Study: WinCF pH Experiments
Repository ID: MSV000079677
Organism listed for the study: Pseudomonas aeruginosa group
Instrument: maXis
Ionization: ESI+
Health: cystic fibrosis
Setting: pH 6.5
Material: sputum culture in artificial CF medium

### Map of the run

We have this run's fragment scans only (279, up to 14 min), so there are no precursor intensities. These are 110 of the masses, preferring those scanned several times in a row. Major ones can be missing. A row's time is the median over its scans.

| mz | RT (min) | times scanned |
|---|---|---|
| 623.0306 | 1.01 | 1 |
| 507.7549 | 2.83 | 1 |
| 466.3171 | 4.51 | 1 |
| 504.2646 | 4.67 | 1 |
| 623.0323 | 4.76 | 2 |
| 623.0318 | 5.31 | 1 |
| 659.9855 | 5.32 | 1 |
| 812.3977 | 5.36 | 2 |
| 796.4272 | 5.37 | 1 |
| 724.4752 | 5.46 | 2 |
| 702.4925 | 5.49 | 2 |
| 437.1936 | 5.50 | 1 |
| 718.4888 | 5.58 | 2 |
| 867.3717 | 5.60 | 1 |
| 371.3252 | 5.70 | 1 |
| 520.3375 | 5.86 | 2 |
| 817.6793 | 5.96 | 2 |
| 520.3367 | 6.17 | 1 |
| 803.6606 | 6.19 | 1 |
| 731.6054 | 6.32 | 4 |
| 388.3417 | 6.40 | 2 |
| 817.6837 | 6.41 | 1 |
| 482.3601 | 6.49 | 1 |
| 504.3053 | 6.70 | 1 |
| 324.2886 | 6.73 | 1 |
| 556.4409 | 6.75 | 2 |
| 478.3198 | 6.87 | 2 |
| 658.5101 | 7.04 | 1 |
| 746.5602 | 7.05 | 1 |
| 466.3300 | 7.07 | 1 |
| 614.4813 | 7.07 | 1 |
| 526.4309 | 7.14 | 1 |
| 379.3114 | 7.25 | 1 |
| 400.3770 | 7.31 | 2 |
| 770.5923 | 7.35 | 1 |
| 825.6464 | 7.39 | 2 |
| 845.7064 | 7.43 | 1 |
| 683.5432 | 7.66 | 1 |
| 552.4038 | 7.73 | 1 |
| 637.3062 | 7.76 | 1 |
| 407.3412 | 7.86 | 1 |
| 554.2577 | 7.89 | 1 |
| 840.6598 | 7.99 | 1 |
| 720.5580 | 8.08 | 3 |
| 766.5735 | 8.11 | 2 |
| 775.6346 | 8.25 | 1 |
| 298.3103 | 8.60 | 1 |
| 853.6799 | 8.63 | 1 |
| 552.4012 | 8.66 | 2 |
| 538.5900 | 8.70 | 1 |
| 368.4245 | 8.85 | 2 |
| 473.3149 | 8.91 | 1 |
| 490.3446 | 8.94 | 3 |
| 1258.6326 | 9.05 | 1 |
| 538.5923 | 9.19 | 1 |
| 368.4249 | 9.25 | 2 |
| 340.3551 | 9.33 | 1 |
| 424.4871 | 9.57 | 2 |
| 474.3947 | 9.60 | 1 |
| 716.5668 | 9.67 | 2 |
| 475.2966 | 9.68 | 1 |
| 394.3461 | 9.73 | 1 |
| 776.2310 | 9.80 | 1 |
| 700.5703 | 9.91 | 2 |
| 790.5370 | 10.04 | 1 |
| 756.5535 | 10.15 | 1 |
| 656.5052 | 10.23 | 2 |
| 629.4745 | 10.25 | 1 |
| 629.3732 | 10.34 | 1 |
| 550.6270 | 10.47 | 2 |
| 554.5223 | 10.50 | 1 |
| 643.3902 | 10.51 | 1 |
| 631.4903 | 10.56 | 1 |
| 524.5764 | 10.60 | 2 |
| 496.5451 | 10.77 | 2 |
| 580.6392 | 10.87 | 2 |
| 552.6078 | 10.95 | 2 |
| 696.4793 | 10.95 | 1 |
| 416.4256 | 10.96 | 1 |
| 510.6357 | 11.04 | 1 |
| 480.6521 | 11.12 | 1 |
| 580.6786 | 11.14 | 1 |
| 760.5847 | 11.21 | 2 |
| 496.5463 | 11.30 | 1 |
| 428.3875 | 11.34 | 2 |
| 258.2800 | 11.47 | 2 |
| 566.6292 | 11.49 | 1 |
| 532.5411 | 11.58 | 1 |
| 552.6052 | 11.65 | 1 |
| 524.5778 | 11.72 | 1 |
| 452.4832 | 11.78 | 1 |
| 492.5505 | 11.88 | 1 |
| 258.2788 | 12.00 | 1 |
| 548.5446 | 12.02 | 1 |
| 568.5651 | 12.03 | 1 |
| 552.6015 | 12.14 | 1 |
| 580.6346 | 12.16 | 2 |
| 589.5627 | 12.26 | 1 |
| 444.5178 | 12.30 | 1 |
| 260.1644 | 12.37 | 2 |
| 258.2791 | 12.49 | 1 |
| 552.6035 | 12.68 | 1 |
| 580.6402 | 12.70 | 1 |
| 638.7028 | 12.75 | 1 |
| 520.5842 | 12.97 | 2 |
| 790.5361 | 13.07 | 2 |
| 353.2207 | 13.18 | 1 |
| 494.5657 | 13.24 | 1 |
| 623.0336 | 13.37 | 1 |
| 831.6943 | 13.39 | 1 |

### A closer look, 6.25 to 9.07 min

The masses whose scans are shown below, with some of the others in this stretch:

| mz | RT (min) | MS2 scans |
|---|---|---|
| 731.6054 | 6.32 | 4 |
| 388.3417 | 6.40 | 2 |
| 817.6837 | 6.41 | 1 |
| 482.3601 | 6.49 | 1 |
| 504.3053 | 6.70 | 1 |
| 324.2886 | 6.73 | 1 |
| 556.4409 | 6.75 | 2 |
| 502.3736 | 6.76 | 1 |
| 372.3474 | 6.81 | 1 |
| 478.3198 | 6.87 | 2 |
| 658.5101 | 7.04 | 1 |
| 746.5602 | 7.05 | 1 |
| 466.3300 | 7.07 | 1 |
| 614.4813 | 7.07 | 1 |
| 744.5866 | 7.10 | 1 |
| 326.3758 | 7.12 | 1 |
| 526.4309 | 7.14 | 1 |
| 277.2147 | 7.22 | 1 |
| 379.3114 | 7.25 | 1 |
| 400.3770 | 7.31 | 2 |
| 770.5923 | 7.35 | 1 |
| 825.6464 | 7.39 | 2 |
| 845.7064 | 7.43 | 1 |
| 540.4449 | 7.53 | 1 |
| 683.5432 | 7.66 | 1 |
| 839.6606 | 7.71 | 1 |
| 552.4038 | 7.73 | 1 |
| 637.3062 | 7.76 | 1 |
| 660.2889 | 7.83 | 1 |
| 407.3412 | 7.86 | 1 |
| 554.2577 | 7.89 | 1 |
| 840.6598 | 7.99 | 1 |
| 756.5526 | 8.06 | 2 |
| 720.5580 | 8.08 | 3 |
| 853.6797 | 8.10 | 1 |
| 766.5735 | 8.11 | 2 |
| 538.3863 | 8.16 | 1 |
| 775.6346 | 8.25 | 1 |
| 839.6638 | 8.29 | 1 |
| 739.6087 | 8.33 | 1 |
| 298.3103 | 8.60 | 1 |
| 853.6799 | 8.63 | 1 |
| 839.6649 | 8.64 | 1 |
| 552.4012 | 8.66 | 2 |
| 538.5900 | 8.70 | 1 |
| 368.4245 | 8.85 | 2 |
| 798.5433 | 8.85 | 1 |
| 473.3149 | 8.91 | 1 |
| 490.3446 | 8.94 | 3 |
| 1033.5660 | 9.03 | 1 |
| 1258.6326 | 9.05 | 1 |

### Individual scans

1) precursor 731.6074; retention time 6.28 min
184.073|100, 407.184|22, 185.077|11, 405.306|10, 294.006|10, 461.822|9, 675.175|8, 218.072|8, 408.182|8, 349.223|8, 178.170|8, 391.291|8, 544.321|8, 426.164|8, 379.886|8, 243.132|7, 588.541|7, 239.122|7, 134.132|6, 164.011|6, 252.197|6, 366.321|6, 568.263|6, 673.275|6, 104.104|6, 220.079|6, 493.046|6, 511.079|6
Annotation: sphingomyelin; SM 36:1;O2; C41H83N2O6P; [M+H]+.
Peaks: 164.011 = C4H7NO4P+ | 184.073 = C5H15NO4P+ | 252.197 = C15H26NO2+ | 349.223 = C16H34N2O4P+

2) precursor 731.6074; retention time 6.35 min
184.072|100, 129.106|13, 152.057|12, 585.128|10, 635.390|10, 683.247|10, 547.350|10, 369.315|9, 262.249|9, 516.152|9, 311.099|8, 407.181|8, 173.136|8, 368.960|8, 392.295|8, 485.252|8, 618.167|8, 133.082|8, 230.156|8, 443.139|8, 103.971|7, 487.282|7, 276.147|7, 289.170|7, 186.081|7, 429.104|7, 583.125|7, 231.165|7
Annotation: Fragments are those of a sphingomyelin. Mass fits SM 36:1;O2, C41H83N2O6P, as [M+H]+.
Peaks: 369.315 = C26H41O+ | 392.295 = C27H38NO+

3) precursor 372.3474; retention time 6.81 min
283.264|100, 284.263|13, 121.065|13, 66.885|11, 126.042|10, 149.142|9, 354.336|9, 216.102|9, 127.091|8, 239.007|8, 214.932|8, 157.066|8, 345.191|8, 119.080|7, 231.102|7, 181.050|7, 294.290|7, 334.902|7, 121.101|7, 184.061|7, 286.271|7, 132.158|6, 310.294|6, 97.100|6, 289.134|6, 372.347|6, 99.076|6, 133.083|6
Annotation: Tentative composition C22H46NO3+. Estimated probability 0.84.
Peaks: 97.100 = C7H13+ | 121.065 = C8H9O+ | 121.101 = C9H13+ | 283.264 = C18H35O2+ loss of C4H11NO | 354.336 = C22H44NO2+ loss of H2O | 372.347 = precursor

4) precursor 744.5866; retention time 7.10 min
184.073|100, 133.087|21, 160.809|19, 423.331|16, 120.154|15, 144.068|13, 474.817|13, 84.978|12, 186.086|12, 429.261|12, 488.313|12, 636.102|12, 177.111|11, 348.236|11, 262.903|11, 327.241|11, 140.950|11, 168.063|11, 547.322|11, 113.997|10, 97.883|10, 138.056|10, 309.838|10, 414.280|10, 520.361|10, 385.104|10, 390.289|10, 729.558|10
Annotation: Lipid: PC O-34:2 (C42H82NO7P, [M+H]+).
Peaks: 138.056 = C7H8NO2+ | 184.073 = C5H15NO4P+ | 429.261 = C22H40NO5P+• | 488.313 = C25H47NO6P+

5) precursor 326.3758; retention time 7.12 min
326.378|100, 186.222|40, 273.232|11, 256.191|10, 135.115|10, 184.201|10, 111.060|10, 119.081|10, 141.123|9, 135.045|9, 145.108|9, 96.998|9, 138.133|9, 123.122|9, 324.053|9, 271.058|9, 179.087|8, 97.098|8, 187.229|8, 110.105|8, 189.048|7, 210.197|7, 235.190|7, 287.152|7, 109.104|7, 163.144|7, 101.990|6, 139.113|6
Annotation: Tentative composition C22H48N+. A better scan would help confirm this.

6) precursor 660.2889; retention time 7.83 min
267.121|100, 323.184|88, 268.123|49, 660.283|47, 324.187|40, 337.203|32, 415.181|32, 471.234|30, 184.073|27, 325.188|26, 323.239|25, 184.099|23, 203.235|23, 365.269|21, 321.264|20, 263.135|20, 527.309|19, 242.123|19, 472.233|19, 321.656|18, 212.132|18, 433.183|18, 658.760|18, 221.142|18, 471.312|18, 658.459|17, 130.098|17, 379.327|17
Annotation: [M+Na]+ of C38H43N3O4S; a weak lead is Fiboflapon, CCOc1ccc(-c2ccc(Cn3c(CC(C)(C)C(=O)O)c(SC(C)(C)C)c4cc(OCc5ccc(C)cn5)ccc43)cc2)cn1 or something close to it. A better scan would help confirm this. Estimated probability 0.61.
Peaks: 130.098 = C5H12N3O+ | 184.099 = C12H12N2+• | 263.135 = C12H20N2NaO3+ | 267.121 = C18H19S+ | 323.184 = C22H27S+ | 433.183 = C27H29O3S+ | 472.233 = C30H31N3NaO+ | 660.283 = precursor
Structure candidates for C38H43N3O4S [M+Na]+, most likely first: Fiboflapon, CCOc1ccc(-c2ccc(Cn3c(CC(C)(C)C(=O)O)c(SC(C)(C)C)c4cc(OCc5ccc(C)cn5)ccc43)cc2)cn1 (0.33) | other (0.67)

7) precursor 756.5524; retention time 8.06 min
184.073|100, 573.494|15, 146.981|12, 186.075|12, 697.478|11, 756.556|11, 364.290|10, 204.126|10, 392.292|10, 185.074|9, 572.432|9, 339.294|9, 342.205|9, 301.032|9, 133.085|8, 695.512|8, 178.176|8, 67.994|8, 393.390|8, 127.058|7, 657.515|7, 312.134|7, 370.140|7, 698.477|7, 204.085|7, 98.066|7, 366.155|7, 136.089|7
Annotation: Likely the lipid PC 34:3 (C42H78NO8P, [M+H]+). Estimated probability 0.74.
Peaks: 184.073 = C5H15NO4P+ | 204.085 = C8H14NO5+ | 312.134 = C15H23NO4P+ | 370.140 = C17H25NO6P+ | 572.432 = C28H63NO8P+ | 697.478 = C39H70O8P+ loss of C3H9N | 698.477 = C38H69NO8P+ loss of C4H10 | 756.556 = precursor

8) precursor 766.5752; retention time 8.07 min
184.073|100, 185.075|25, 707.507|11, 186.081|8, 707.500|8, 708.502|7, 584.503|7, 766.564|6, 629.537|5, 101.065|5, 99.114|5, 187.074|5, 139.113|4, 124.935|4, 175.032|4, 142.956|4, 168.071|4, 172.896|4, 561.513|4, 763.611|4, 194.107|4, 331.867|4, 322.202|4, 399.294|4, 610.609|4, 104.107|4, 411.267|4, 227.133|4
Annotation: The ion is C44H81NO7P+. Estimated probability 0.99. Class: Glycerophospholipids.
Peaks: 184.073 = C5H15NO4P+ | 187.074 = C12H11O2+ | 584.503 = C38H66NO3+ | 707.500 = C41H72O7P+ loss of C3H9N

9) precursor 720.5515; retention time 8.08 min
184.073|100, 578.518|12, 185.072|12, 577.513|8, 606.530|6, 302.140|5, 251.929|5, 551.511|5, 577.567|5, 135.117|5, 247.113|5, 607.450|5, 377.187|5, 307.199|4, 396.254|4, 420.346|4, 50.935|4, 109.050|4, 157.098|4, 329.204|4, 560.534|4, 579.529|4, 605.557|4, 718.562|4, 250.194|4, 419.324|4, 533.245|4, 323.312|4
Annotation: PC 31:0, C39H78NO8P, [M+H]+; phosphatidylcholine by its class-specific fragments.
Peaks: 109.050 = C3H9O4+ | 135.117 = C10H15+ | 184.073 = C5H15NO4P+ | 247.113 = C18H15O+ | 607.450 = C36H64O5P+

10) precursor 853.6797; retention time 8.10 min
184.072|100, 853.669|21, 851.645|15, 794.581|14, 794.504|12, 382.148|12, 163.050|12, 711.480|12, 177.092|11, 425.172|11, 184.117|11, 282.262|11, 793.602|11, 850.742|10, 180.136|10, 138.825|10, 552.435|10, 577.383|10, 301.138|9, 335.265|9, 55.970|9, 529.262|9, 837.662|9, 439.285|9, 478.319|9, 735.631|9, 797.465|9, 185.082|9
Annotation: Tentative composition C49H94N2O7P+.
Peaks: 163.050 = C8H7N2O2+ | 177.092 = C11H13O2+ | 184.072 = C5H15NO4P+ | 185.082 = C9H13O4+ | 552.435 = C29H63NO6P+ | 793.602 = C46H84NO7P+• | 853.669 = precursor

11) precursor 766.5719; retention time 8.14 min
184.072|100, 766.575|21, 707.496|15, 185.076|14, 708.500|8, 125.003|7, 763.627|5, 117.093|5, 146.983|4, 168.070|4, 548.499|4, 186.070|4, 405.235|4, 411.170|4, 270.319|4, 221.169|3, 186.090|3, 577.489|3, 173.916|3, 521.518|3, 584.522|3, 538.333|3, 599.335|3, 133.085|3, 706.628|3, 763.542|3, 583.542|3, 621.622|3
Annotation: The ion is C44H81NO7P+. Estimated probability 0.96. Class: Glycerophospholipids.
Peaks: 184.072 = C5H15NO4P+ | 707.496 = C41H72O7P+ loss of C3H9N | 708.500 = C40H71NO7P+ loss of C4H10 | 766.575 = precursor

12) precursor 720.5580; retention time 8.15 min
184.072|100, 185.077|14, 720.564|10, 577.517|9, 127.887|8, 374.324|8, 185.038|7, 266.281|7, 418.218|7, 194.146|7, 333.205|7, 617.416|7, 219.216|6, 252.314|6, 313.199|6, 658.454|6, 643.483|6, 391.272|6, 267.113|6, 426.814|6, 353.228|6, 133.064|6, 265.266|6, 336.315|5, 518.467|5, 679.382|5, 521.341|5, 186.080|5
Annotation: Level 3: PC 31:0 | C39H78NO8P | [M+H]+.
Peaks: 133.064 = C9H9O+ | 267.113 = C14H20O3P+ | 313.199 = C17H29O5+ | 333.205 = C20H29O4+ | 374.324 = C21H44NO4+ | 518.467 = C30H65NO3P+ | 577.517 = C37H69O4+

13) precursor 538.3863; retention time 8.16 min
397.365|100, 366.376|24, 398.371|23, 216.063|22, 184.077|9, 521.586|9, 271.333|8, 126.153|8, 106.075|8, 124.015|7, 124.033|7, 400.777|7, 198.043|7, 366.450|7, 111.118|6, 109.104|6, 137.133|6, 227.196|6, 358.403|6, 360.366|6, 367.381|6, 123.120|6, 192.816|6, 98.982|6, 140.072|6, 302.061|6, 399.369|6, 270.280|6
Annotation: Tentative composition C27H57NO7P+. Estimated probability 0.77. Class: Glycerophospholipids. A better scan would help confirm this.
Peaks: 124.015 = C2H7NO3P+ | 137.133 = C10H17+ | 216.063 = C5H15NO6P+ | 270.280 = C17H36NO+ | 397.365 = C25H49O3+

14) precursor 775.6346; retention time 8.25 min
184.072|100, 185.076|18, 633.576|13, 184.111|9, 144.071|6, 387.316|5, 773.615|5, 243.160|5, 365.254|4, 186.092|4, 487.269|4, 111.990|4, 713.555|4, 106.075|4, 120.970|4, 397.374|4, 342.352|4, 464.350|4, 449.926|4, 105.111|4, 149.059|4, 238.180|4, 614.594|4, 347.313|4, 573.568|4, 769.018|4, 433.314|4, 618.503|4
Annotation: C43H88N2O7P+; most likely C43H87N2O7P as [M+H]+. No structure assigned. Estimated probability 0.73.
Peaks: 184.072 = C5H15NO4P+ | 243.160 = C13H23O4+ | 713.555 = C40H78N2O6P+

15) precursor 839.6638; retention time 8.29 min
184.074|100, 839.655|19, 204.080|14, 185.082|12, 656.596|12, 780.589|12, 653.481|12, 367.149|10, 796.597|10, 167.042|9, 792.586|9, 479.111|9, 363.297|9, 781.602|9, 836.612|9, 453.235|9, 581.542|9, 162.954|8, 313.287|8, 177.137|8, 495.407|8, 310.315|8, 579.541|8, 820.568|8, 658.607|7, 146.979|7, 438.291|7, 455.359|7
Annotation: Likely the lipid PC O-40:5 (C48H88NO7P, [M+NH4]+). Estimated probability 0.74.
Peaks: 162.954 = C2N2O5P+ | 177.137 = C11H17N2+ | 184.074 = C5H15NO4P+ | 185.082 = C9H13O4+ | 204.080 = C15H10N+ | 313.287 = C23H37+ | 455.359 = C22H52N2O5P+ | 653.481 = C37H68NO6P+• | 656.596 = C43H78NO3+ | 780.589 = C45H83NO7P+ loss of C3H9N | 839.655 = precursor

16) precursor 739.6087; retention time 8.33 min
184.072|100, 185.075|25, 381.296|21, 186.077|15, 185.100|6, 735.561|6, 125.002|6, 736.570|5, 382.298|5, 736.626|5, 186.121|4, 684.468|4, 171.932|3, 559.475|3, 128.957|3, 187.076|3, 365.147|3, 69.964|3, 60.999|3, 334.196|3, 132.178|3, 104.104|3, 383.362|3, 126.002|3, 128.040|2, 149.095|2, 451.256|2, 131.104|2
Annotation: A weak lead: SM 38:2;O2, C43H85N2O6P, [M+H-H2O]+. Estimated probability 0.57.
Peaks: 184.072 = C5H15NO4P+

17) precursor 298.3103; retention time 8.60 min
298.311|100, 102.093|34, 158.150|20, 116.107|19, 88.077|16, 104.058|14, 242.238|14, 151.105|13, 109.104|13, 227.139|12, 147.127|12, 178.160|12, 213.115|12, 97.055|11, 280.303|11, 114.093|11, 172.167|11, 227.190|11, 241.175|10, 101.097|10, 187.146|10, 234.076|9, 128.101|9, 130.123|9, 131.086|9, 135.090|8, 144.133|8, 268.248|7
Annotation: The ion is C19H40NO+.

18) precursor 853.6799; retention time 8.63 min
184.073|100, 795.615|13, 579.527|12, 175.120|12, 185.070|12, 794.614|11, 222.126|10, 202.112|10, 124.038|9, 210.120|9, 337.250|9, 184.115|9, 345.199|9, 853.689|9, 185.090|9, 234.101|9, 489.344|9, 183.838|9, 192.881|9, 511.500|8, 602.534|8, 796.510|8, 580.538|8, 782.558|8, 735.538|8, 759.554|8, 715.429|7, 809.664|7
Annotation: Tentative composition C49H94N2O7P+.
Peaks: 184.073 = C5H15NO4P+ | 185.070 = C11H9N2O+ | 222.126 = C9H21NO3P+ | 489.344 = C25H50N2O5P+ | 794.614 = C47H87O7P+• | 795.615 = C46H86NO7P+•

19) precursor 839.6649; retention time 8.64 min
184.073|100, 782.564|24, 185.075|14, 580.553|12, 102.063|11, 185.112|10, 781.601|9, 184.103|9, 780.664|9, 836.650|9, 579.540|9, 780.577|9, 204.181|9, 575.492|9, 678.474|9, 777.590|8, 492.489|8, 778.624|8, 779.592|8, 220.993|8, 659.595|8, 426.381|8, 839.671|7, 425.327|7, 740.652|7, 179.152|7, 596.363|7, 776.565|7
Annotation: C48H92N2O7P+; most likely C48H88NO7P as [M+NH4]+. No structure assigned. Estimated probability 0.74. Class: Glycerophospholipids.
Peaks: 184.073 = C5H15NO4P+ | 740.652 = C48H86NO4+ | 777.590 = C45H82N2O6P+ | 779.592 = C46H84O7P+ loss of C2H8N2 | 780.664 = C47H91NO5P+ loss of CHNO2 | 839.671 = precursor

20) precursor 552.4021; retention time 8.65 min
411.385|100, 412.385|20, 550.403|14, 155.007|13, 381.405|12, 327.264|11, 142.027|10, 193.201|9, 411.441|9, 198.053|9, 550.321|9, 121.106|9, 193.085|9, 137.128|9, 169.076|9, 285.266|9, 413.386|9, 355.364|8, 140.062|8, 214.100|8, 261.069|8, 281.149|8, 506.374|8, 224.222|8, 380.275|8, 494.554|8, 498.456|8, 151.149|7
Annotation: Lipid: LPE 23:0 (C28H58NO7P, [M+H]+).
Peaks: 142.027 = C2H9NO4P+ | 151.149 = C11H19+ | 193.085 = C11H13O3+ | 198.053 = C5H13NO5P+ | 411.385 = C26H51O3+

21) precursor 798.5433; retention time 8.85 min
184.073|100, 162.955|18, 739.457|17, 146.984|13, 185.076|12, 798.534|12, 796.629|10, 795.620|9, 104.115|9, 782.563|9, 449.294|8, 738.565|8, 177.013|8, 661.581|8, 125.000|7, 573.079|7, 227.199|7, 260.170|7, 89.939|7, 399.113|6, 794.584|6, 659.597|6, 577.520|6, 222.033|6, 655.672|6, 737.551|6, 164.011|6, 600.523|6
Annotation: Tentative composition C47H77NO7P+.
Peaks: 125.000 = C2H6O4P+ | 146.984 = C4H4O4P+ | 164.011 = C4H7NO4P+ | 184.073 = C5H15NO4P+ | 399.113 = C25H20O3P+ | 577.520 = C37H69O4+ | 798.534 = precursor

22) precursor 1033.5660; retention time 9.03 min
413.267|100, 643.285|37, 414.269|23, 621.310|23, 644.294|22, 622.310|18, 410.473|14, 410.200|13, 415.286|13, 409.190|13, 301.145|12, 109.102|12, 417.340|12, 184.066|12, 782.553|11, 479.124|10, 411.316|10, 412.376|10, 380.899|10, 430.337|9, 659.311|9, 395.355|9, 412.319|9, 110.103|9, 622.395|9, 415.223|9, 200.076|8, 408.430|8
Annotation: Low-mass fragments fit 109.102 C8H13+. Formula: undetermined. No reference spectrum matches.

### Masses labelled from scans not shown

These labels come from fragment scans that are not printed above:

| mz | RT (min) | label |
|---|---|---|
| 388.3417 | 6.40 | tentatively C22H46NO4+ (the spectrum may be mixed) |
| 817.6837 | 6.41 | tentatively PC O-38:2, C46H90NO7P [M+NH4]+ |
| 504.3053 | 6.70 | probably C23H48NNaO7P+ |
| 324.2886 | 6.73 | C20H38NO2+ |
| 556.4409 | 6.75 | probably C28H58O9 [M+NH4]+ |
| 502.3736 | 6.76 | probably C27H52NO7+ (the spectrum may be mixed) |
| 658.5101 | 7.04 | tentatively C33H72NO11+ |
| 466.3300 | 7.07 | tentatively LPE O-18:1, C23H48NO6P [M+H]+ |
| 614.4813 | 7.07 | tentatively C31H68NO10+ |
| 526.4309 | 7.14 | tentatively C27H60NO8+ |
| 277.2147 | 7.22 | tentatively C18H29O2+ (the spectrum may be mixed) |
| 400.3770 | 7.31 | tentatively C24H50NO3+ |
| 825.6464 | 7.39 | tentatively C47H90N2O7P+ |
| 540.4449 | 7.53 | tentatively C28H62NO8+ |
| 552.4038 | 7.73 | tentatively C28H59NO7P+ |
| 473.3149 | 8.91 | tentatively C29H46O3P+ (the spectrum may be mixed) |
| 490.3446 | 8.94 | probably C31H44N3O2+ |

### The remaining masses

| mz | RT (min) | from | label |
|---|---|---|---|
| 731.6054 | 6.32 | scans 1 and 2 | SM 36:1;O2, C41H83N2O6P [M+H]+ |
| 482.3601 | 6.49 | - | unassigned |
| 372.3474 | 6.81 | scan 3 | tentatively C22H46NO3+ |
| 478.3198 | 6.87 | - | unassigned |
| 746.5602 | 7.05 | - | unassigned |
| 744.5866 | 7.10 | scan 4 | PC O-34:2, C42H82NO7P [M+H]+ |
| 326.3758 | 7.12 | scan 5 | tentatively C22H48N+ |
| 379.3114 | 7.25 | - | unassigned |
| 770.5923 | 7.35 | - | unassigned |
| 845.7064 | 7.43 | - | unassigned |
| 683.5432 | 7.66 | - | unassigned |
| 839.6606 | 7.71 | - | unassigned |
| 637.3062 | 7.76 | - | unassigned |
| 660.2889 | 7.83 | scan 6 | tentatively Fiboflapon or an isomer, C38H43N3O4S [M+Na]+ |
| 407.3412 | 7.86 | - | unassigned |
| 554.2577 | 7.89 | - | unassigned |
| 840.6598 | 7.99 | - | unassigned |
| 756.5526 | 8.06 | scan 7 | likely PC 34:3, C42H78NO8P [M+H]+ |
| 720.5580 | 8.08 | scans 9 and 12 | PC 31:0, C39H78NO8P [M+H]+ |
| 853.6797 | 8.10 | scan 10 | tentatively C49H94N2O7P+ |
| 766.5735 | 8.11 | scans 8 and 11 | C44H81NO7P+ |
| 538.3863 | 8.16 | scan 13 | tentatively C27H57NO7P+ |
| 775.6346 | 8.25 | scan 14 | probably C43H87N2O7P [M+H]+ |
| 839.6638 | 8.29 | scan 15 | likely PC O-40:5, C48H88NO7P [M+NH4]+ |
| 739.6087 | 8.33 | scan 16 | tentatively SM 38:2;O2, C43H85N2O6P [M+H-H2O]+ |
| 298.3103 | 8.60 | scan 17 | probably C19H40NO+ |
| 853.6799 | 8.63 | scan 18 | tentatively C49H94N2O7P+ |
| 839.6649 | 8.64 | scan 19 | probably C48H88NO7P [M+NH4]+ |
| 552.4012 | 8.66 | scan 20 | LPE 23:0, C28H58NO7P [M+H]+ |
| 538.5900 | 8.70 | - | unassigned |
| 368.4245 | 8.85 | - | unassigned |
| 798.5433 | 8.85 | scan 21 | tentatively C47H77NO7P+ |
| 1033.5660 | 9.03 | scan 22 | unassigned |
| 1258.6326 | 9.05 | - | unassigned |